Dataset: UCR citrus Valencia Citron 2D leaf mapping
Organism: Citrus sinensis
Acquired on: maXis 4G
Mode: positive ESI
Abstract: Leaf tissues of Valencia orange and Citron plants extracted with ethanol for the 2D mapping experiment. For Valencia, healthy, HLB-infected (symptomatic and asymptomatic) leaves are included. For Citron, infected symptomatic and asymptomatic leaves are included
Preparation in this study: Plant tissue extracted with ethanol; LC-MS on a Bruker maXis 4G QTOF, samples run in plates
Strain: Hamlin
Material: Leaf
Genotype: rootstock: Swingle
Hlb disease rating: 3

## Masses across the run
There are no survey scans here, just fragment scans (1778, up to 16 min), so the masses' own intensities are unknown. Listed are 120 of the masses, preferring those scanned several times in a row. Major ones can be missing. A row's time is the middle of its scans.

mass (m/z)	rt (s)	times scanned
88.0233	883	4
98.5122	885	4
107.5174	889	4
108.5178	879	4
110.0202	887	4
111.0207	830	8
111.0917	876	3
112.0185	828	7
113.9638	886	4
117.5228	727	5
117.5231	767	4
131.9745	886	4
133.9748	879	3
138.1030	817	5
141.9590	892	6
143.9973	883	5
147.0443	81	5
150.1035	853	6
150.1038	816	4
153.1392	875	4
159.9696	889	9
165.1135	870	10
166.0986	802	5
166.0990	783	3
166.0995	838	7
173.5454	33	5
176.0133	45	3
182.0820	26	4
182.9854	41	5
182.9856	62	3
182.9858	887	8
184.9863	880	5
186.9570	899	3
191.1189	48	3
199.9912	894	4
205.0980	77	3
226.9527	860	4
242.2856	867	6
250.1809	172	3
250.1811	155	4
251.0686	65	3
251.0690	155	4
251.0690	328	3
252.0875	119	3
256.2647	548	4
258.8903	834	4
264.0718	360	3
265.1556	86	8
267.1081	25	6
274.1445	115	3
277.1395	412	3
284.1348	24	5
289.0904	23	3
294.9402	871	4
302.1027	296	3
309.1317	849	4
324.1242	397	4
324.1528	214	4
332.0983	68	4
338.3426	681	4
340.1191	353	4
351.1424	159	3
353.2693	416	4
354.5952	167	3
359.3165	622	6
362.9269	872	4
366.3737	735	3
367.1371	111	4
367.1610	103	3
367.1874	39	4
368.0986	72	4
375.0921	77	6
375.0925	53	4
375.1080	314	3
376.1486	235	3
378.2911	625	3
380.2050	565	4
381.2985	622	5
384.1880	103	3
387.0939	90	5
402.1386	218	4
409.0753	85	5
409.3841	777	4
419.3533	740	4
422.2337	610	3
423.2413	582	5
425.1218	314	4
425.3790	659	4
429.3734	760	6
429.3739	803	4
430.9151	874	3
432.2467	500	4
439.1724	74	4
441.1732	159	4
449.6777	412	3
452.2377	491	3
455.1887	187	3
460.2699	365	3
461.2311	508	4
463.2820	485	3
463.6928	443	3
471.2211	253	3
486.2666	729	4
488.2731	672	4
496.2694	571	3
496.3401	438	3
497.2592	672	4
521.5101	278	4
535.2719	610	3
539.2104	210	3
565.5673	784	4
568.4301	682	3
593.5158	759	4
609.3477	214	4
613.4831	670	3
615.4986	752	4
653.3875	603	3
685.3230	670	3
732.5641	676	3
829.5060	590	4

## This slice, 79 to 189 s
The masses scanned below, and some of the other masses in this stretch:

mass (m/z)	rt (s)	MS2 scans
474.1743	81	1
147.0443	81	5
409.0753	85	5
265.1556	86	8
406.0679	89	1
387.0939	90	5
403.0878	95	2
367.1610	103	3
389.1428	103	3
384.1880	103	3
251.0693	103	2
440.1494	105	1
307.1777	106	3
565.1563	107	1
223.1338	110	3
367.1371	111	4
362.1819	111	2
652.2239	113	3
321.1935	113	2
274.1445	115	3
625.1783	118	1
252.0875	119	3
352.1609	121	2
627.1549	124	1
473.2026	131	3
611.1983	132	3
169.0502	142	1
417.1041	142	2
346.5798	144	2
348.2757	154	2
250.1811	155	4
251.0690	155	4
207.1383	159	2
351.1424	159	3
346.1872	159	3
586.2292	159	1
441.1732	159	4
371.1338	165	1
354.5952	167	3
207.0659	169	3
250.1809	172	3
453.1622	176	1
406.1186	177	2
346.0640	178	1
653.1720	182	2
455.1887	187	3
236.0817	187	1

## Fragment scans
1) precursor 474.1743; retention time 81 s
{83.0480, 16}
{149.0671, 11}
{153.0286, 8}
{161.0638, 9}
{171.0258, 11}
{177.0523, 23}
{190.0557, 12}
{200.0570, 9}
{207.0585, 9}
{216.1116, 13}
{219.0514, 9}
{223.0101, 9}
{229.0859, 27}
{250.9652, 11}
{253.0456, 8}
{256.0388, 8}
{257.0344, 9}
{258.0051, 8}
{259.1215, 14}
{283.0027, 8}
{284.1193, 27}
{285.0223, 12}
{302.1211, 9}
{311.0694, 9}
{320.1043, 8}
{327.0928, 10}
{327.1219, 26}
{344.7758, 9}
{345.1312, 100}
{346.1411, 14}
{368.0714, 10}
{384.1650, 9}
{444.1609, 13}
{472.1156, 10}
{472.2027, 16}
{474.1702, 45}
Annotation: Assigned ions: 229.0859 C14H13O3+, 177.0523 C6H5N6O+, 83.0480 C5H7O+. [M+H]+ of C20H23N7O7; best candidate, uncertain: Folinic acid, Nc1nc(=O)c2c([nH]1)NCC(CNc1ccc(C(=O)NC(CCC(=O)O)C(=O)O)cc1)N2C=O.
Structure candidates for C20H23N7O7 [M+H]+, most likely first: Folinic acid, Nc1nc(=O)c2c([nH]1)NCC(CNc1ccc(C(=O)NC(CCC(=O)O)C(=O)O)cc1)N2C=O (0.57); none of these (0.43)

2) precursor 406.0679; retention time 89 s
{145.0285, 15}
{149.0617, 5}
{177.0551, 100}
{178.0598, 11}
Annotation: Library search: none. Candidate ion formulas, none certain: C15H15F3N3O5S+ 0.13.

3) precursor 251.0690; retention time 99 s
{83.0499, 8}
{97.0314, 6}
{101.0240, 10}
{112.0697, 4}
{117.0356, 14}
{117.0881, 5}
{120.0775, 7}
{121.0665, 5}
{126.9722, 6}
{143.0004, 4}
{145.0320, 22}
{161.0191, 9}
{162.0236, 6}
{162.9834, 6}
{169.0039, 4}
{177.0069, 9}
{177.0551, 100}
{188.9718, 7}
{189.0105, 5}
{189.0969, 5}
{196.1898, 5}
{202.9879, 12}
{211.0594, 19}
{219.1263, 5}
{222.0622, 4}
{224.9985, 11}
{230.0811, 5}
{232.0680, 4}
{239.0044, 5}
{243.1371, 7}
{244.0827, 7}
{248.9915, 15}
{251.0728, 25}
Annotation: Composition C14H12NaO3+; not identified further. This ion alone may not settle the call.

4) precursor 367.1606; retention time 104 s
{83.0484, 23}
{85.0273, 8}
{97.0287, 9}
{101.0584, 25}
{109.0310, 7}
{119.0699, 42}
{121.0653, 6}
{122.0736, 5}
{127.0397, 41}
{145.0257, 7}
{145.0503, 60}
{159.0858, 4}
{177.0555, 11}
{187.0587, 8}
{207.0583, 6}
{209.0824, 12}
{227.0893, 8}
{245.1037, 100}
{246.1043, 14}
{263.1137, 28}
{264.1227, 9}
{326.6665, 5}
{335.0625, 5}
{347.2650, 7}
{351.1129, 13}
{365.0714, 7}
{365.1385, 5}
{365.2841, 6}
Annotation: Assigned ions: 245.1037 C11H17O6+, 145.0503 C6H9O4+, 127.0397 C6H7O3+, 119.0699 C5H11O3+. Ion C15H27O10+, likely [M+H]+ of C15H26O10; structure open.

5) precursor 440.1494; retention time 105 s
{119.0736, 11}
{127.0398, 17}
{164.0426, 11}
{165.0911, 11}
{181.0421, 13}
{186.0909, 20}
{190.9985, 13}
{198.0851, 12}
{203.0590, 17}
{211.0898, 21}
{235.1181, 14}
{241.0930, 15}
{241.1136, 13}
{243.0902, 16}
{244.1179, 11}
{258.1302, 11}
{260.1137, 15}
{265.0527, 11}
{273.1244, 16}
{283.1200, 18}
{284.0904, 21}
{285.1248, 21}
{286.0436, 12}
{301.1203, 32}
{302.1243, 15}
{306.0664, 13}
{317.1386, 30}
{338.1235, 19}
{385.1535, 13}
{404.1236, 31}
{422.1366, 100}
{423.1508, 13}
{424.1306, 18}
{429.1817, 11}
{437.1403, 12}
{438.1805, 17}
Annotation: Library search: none. Candidate ion formulas, none certain: C19H26N3O7S+ 0.35; C20H27NO8P+ 0.22. Precursor loses H2O to 422.1366.

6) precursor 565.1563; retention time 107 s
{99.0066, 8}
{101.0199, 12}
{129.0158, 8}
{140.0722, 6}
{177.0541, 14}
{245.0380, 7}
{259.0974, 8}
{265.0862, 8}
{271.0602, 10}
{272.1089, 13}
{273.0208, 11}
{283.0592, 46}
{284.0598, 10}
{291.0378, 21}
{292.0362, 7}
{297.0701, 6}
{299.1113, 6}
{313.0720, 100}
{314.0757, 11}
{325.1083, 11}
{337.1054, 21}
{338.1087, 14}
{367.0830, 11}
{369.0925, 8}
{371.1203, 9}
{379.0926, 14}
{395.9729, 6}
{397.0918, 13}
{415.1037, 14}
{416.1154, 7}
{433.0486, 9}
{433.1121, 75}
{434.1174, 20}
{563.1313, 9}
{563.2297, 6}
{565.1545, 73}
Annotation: Fragments: 433.1121 C21H21O10+, 337.1054 C20H17O5+, 313.0720 C17H13O6+, 283.0592 C16H11O5+. Ion C26H29O14+, likely [M+H]+ of C26H28O14; structure open.

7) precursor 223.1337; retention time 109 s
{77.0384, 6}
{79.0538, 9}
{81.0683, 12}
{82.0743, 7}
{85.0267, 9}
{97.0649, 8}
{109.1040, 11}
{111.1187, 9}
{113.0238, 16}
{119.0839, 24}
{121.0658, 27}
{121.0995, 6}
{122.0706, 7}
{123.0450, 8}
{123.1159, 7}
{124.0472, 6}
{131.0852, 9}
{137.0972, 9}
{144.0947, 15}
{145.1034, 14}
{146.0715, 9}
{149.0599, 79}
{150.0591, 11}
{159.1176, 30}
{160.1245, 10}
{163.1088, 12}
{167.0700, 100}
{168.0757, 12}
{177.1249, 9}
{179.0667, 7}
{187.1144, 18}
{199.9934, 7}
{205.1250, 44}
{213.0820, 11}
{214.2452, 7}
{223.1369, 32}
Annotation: Assigned product ions: 167.0700 C9H11O3+, 159.1176 C12H15+, 149.0599 C9H9O2+, 121.0658 C8H9O+, 113.0238 C5H5O3+, 81.0683 C6H9+. Composition C13H19O3+; not identified further.

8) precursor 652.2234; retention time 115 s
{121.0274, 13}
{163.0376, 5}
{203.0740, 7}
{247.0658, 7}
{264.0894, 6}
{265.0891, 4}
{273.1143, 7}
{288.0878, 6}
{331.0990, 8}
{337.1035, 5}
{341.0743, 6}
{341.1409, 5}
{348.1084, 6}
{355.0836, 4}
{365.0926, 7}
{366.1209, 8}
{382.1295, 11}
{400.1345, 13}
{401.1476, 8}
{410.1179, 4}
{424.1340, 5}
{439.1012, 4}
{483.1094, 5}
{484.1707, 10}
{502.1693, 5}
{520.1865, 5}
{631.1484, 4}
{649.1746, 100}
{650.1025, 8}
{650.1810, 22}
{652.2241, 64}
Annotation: Composition C30H38NO15+; not identified further. A better scan would help confirm this. Some main peaks are unassigned, so the spectrum may be mixed.

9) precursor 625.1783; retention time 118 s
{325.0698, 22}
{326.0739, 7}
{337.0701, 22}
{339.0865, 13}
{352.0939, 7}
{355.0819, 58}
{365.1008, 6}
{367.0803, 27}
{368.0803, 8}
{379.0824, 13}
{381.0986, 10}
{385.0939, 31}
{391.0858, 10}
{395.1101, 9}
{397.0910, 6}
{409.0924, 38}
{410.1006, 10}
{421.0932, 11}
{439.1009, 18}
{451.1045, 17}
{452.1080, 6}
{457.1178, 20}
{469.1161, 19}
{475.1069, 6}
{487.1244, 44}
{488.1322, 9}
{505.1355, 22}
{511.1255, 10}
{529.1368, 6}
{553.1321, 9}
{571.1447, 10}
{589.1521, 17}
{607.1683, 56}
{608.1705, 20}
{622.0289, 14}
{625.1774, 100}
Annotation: Fragment formulas: 607.1683 C28H31O15+, 367.0803 C20H15O7+, 355.0819 C19H15O7+, 337.0701 C19H13O6+. Composition C28H33O16+; not identified further.

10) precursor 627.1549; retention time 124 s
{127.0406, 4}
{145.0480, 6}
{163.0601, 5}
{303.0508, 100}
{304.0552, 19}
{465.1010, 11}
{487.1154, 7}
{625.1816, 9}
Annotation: Fragment formulas: 465.1010 C21H21O12+, 303.0508 C15H11O7+, 163.0601 C6H11O5+, 145.0480 C6H9O4+. Ion C27H31O17+, likely [M+H]+ of C27H30O17; structure open.
Structure candidates for C27H30O17 [M+H]+, most likely first: q-Gal-glu, O=c1c(OC2OC(CO)C(O)C(O)C2O)c(-c2ccc(O)c(O)c2)oc2cc(OC3OC(CO)C(O)C(O)C3O)cc(O)c12 (0.41); Quercetin-3,4'-O-di-beta-glucoside, O=c1c(OC2OC(CO)C(O)C(O)C2O)c(-c2ccc(OC3OC(CO)C(O)C(O)C3O)c(O)c2)oc2cc(O)cc(O)c12 (0.08); Linocinamarin, O=c1c(OC2OC(CO)C(O)C(O)C2O)c(-c2ccc(O)cc2)oc2c(OC3OC(CO)C(O)C(O)C3O)c(O)cc(O)c12 (0.07); Quercetin 3-gentiobioside, O=c1c(OC2OC(COC3OC(CO)C(O)C(O)C3O)C(O)C(O)C2O)c(-c2ccc(O)c(O)c2)oc2cc(O)cc(O)c12 (0.04); none of these (0.40)

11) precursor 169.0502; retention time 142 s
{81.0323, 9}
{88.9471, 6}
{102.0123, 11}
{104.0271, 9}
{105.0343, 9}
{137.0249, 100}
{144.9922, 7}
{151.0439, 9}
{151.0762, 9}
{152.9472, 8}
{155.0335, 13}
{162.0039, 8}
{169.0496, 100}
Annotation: Composition C8H9O4+; not identified further. A better scan would help confirm this.

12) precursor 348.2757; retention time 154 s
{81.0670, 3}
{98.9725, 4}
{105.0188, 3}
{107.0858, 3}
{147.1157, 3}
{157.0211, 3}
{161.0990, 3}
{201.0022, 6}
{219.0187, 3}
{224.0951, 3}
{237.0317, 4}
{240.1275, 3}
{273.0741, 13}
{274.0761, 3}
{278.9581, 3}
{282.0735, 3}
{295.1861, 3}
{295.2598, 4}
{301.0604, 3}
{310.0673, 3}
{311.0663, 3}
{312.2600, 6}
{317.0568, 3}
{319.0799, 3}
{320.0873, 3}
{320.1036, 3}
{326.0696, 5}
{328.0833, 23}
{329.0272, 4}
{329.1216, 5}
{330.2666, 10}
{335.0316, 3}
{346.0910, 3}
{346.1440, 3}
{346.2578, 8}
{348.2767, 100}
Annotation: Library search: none. No formula scored well. Precursor loses H2O to 330.2666. Fragments with one fitting formula: 107.0858 C8H11+.

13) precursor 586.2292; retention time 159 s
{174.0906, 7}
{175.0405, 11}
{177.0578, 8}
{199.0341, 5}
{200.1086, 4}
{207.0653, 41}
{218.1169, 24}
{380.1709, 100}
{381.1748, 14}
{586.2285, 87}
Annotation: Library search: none. Candidate ion formulas, none certain: C30H36NO11+ 0.24.

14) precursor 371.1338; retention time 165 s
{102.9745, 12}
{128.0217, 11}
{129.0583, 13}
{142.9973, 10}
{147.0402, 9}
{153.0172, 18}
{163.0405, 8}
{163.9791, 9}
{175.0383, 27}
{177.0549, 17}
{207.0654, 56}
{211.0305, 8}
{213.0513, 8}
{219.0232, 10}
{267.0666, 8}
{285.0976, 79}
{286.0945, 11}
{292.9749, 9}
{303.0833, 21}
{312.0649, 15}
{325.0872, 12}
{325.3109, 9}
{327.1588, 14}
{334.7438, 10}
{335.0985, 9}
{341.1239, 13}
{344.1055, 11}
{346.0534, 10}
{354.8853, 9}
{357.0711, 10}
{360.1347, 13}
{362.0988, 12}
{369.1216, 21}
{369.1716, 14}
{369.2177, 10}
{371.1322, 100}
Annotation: Fragment formulas: 303.0833 C16H15O6+, 285.0976 C13H17O7+, 207.0654 C11H11O4+, 177.0549 C10H9O3+, 175.0383 C10H7O3+, 153.0172 C7H5O4+. Ion formula probably C17H23O9+.

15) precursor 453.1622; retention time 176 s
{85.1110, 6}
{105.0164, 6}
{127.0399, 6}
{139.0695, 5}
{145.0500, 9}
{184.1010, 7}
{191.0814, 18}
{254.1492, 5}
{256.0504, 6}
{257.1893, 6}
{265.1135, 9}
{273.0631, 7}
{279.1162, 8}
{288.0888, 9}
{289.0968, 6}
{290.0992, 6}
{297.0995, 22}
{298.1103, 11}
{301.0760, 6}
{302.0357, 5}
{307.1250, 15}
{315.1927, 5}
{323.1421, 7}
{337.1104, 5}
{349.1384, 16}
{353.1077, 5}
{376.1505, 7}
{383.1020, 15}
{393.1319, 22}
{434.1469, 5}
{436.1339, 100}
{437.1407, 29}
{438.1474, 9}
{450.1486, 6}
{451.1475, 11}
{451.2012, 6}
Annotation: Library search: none. Candidate ion formulas, none certain: C19H25N4O9+ 0.59; C20H29N4O4S2+ 0.37. The first would be C19H24N4O9 as [M+H]+. If C19H25N4O9+: fragment formulas: 436.1339 C19H22N3O9+, 393.1319 C18H21N2O8+, 349.1384 C17H21N2O6+, 191.0814 C10H11N2O2+. Precursor loses NH3 to 436.1339.

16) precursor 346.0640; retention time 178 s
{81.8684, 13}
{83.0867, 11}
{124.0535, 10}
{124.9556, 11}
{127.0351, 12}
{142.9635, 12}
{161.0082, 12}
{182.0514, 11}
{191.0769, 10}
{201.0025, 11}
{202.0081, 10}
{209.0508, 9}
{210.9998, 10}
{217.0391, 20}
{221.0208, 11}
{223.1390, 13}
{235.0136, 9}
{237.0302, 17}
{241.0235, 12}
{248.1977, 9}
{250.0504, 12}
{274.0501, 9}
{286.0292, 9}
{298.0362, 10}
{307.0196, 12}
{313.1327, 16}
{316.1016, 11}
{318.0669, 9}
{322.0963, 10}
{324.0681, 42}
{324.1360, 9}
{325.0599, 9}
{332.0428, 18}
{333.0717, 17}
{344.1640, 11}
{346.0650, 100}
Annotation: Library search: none. No formula scored well. Precursor loses CO to 318.0669. Fragments with one fitting formula: 83.0867 C6H11+.

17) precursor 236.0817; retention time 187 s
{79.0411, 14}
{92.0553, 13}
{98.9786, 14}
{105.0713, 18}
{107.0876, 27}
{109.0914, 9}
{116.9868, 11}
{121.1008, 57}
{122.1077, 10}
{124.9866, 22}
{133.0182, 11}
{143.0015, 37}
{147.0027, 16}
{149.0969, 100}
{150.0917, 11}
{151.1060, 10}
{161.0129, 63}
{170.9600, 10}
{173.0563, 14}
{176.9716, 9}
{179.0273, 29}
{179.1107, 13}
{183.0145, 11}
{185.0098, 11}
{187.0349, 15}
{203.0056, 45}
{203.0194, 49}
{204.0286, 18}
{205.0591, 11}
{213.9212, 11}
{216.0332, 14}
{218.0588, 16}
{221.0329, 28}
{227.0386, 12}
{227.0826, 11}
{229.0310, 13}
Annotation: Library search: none. No formula scored well.

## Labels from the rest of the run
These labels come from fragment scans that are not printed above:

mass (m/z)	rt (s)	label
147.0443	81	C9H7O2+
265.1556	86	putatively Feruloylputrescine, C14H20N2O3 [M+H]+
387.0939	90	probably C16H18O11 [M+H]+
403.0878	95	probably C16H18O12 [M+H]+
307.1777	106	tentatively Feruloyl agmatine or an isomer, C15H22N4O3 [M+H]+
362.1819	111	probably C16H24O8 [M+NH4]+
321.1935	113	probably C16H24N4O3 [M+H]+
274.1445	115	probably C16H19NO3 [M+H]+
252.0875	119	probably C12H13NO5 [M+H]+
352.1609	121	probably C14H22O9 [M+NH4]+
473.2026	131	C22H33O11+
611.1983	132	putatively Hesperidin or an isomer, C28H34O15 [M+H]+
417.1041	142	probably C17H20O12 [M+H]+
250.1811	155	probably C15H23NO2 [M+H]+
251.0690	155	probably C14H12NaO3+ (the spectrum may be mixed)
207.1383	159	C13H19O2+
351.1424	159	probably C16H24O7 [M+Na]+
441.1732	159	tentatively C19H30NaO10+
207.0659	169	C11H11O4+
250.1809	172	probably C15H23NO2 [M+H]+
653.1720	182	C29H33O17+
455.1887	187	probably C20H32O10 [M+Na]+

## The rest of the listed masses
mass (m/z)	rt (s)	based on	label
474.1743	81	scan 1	tentatively Folinic acid, C20H23N7O7 [M+H]+
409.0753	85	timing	probably [M+Na]+ of the molecule that gives 387.0939 (C16H18O11)
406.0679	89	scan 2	unassigned
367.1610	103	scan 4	probably C15H26O10 [M+H]+
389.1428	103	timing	probably [M+Na]+ of the molecule that gives 367.1610 (C15H26O10)
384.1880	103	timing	probably [M+NH4]+ of the molecule that gives 367.1610 (C15H26O10)
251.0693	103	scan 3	probably C14H12NaO3+
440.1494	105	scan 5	unassigned
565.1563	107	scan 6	probably C26H28O14 [M+H]+
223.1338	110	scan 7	C13H19O3+
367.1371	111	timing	probably [M+Na]+ of the molecule that gives 362.1819 (C16H24O8)
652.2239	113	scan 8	probably C30H38NO15+ (the spectrum may be mixed)
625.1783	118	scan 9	C28H33O16+
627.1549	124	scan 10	probably C27H30O17 [M+H]+
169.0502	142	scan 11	probably C8H9O4+
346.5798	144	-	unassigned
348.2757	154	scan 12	unassigned
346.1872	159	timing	probably [M+NH4]+ of the molecule that gives 351.1424 (C16H24O7)
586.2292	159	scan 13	unassigned
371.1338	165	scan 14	tentatively C17H23O9+
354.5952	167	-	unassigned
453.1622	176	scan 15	unassigned
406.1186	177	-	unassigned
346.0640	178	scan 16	unassigned
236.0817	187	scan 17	unassigned

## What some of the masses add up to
- At 90 s, 2 masses probably come from one molecule, C16H18O11: 387.0939 [M+H]+ and 409.0753 [M+Na]+.
- At 103 s, 3 masses probably come from one molecule, C15H26O10: 367.1610 [M+H]+, 389.1428 [M+Na]+ and 384.1880 [M+NH4]+.
- At 111 s, 2 masses probably come from one molecule, C16H24O8: 362.1819 [M+NH4]+ and 367.1371 [M+Na]+.
- At 159 s, 2 masses probably come from one molecule, C16H24O7: 351.1424 [M+Na]+ and 346.1872 [M+NH4]+.